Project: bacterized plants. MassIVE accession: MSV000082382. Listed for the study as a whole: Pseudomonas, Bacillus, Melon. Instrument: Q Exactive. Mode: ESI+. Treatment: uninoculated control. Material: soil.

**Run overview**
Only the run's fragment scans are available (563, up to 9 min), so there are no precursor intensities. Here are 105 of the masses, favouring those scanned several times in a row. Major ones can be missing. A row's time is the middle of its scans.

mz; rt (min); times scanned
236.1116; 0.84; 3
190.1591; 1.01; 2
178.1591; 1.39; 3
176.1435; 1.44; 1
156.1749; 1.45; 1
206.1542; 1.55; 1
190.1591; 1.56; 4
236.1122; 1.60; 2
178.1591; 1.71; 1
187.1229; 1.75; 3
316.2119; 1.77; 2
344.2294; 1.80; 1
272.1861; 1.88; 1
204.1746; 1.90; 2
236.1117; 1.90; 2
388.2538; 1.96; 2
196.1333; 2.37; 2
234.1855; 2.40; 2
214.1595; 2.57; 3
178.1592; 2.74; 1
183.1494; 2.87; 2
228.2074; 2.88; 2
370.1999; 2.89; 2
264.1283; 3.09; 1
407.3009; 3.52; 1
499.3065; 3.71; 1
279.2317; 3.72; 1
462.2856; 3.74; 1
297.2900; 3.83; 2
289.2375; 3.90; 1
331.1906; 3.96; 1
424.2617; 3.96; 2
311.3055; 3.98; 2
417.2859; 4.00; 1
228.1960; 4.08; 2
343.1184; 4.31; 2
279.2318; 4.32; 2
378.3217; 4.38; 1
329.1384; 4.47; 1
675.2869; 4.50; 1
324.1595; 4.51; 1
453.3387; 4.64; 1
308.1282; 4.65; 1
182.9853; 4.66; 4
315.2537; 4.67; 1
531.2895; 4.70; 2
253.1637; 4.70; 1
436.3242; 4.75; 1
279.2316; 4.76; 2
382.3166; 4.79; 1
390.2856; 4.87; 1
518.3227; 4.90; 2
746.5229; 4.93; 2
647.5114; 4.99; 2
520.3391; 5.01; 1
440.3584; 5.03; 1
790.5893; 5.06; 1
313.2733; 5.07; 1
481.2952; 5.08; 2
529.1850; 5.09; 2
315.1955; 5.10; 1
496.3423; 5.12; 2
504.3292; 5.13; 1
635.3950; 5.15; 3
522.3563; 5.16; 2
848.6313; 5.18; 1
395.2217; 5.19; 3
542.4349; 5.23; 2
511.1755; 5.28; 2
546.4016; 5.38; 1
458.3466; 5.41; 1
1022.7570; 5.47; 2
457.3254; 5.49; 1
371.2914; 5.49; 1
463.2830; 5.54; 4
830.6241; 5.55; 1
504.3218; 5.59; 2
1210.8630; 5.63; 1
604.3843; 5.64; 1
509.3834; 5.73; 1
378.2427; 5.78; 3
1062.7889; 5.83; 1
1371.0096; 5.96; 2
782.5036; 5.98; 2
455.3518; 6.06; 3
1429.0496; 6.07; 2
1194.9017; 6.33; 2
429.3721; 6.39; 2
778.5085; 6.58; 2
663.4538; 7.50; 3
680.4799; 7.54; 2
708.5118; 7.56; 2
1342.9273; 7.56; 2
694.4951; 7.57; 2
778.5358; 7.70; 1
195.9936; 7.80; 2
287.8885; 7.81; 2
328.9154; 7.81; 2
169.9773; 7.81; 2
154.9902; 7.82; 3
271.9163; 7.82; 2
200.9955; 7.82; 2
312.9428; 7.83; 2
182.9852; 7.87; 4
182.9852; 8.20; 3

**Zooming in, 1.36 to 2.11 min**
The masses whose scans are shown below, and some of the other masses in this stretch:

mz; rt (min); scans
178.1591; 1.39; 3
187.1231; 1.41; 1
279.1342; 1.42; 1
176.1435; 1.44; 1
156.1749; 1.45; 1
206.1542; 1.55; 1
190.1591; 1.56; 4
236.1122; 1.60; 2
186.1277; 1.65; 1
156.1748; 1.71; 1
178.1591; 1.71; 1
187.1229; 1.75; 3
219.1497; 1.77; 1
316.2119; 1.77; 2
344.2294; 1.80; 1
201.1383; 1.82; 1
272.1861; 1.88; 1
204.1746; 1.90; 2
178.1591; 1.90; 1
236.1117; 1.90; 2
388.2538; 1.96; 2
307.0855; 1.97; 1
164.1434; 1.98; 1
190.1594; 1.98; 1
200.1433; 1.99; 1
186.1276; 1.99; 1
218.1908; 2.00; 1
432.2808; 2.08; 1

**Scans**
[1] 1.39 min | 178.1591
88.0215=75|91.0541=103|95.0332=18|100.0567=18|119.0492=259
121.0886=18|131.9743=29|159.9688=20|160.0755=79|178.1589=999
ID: Ion formula probably C12H20N+.

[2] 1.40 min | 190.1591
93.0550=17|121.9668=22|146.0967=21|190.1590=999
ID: Ion formula probably C13H20N+.

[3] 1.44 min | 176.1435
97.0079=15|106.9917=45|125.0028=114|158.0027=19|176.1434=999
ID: Ion formula probably C12H18N+. Another ion of the same compound would help confirm this.

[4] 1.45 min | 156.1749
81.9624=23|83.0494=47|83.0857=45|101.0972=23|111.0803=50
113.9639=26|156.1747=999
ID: Composition C10H22N+; not identified further.

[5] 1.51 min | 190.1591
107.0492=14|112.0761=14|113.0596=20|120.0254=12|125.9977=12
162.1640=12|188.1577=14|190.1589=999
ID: Composition C13H20N+; not identified further. A better scan would help confirm this.

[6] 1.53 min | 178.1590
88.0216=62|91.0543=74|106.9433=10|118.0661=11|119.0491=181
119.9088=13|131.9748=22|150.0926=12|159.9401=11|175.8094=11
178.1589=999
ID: Low-mass fragments fit 91.0543 C7H7+. No confident formula. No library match.

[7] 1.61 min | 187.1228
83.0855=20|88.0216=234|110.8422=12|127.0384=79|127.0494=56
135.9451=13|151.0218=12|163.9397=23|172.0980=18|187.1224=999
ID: Low-mass fragments fit 83.0855 C6H11+. No confident formula. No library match.

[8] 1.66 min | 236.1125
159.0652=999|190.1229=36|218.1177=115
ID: Likely triacetin, CC(=O)OCC(COC(C)=O)OC(C)=O or a close isomer (C9H14O6, [M+NH4]+). (p = 0.76).
Peak formulas, by exact mass:
- 159.0652 = C7H11O4+ loss of C2H7NO2
Chance of each structure for C9H14O6 [M+NH4]+:
- triacetin, CC(=O)OCC(COC(C)=O)OC(C)=O 0.41
- 1,1-diacetyloxypropan-2-yl acetate, CC(=O)OC(C)C(OC(C)=O)OC(C)=O 0.04
- none of these 0.55

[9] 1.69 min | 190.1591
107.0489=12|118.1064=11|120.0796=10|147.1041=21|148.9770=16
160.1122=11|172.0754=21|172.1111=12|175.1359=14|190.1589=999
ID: Composition C13H20N+; not identified further. A better scan would help confirm this.

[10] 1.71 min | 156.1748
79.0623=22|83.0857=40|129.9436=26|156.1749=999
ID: Composition C10H22N+; not identified further.

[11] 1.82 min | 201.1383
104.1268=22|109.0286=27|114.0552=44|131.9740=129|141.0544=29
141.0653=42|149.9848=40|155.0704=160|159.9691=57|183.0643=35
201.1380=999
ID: Likely inorganic or metal-containing ion. A better scan would help confirm this. (p = 0.78)

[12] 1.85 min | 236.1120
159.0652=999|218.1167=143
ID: Likely triacetin, CC(=O)OCC(COC(C)=O)OC(C)=O or a close isomer (C9H14O6, [M+NH4]+). (p = 0.76).
Peak formulas, by exact mass:
- 159.0652 = C7H11O4+ loss of C2H7NO2
Chance of each structure for C9H14O6 [M+NH4]+:
- triacetin, CC(=O)OCC(COC(C)=O)OC(C)=O 0.41
- 1,1-diacetyloxypropan-2-yl acetate, CC(=O)OC(C)C(OC(C)=O)OC(C)=O 0.04
- none of these 0.55

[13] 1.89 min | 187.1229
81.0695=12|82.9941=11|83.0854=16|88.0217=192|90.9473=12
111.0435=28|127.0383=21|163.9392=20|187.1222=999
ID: Low-mass fragments fit 83.0854 C6H11+, 81.0695 C6H9+. No confident formula. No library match.

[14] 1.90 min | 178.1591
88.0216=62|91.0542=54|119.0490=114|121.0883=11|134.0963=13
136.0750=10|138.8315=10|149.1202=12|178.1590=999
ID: Ion formula probably C12H20N+.

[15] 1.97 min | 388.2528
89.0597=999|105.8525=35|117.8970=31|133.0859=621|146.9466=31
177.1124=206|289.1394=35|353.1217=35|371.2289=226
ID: [M+NH4]+ of C16H34O9, probably Octaethylene glycol, OCCOCCOCCOCCOCCOCCOCCOCCO. (p = 0.90). Likely class: Organooxygen compounds.
Peak formulas, by exact mass:
- 371.2289 = C16H35O9+ loss of NH3
- 177.1124 = C8H17O4+ from *CCOCCOCCOCCO
- 133.0859 = C6H13O3+ from *CCOCCOCCO
- 89.0597 = C4H9O2+ from *CCOCCO
Chance of each structure for C16H34O9 [M+NH4]+:
- Octaethylene glycol, OCCOCCOCCOCCOCCOCCOCCOCCO 0.90
- none of these 0.10

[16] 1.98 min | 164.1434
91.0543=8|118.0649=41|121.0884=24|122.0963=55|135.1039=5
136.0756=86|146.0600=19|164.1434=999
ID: Ion formula probably C11H18N+.

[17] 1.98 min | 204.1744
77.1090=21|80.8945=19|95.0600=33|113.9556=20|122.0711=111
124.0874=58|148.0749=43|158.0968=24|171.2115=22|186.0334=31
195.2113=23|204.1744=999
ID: No confident formula. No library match.

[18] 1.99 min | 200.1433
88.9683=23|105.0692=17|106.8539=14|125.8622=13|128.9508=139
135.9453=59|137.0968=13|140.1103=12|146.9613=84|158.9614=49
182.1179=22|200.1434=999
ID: Likely inorganic or metal-containing ion. (p = 0.80)

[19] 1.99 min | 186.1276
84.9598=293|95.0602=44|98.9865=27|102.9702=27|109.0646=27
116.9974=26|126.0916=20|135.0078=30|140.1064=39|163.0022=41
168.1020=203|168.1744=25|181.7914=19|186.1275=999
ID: No confident formula. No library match.

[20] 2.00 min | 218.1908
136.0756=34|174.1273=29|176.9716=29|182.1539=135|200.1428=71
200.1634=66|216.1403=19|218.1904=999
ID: Ion formula probably C15H24N+.

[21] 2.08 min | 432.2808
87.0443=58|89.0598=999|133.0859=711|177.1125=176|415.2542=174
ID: [M+NH4]+ of C18H38O10, probably Nonaethylene glycol, OCCOCCOCCOCCOCCOCCOCCOCCOCCO. (p = 0.88). Likely class: Organooxygen compounds.
Peak formulas, by exact mass:
- 415.2542 = C18H39O10+ loss of NH3
- 177.1125 = C8H17O4+ from *CCOCCOCCOCCO
- 133.0859 = C6H13O3+ from *CCOCCOCCO
- 89.0598 = C4H9O2+ from *CCOCCO
- 87.0443 = C4H7O2+
Chance of each structure for C18H38O10 [M+NH4]+:
- Nonaethylene glycol, OCCOCCOCCOCCOCCOCCOCCOCCOCCO 0.88
- none of these 0.12

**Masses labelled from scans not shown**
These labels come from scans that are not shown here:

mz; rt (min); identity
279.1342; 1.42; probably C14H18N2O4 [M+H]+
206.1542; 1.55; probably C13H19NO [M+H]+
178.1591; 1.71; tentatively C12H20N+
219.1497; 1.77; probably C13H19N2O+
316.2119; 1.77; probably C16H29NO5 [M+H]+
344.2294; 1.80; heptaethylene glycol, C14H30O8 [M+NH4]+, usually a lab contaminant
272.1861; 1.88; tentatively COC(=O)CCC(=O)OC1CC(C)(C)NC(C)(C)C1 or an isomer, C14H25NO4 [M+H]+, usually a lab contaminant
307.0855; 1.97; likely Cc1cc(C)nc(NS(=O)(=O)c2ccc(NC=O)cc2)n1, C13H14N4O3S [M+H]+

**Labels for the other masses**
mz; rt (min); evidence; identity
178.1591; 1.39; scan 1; tentatively C12H20N+
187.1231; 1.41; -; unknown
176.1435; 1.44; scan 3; tentatively C12H18N+
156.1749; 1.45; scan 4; probably C10H22N+
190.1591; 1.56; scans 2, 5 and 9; tentatively C13H20N+
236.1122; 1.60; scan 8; likely triacetin or an isomer, C9H14O6 [M+NH4]+
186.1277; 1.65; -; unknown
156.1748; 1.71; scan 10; probably C10H22N+
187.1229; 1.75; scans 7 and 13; unknown
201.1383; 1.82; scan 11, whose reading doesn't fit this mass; unknown
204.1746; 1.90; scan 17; unknown
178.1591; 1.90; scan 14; tentatively C12H20N+
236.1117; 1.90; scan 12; likely triacetin or an isomer, C9H14O6 [M+NH4]+
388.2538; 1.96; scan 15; likely Octaethylene glycol, C16H34O9 [M+NH4]+, usually a lab contaminant
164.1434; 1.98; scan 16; tentatively C11H18N+
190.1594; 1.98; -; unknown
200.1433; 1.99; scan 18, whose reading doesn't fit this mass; unknown
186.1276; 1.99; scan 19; unknown
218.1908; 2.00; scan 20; tentatively C15H24N+
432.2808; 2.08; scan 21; likely Nonaethylene glycol, C18H38O10 [M+NH4]+, usually a lab contaminant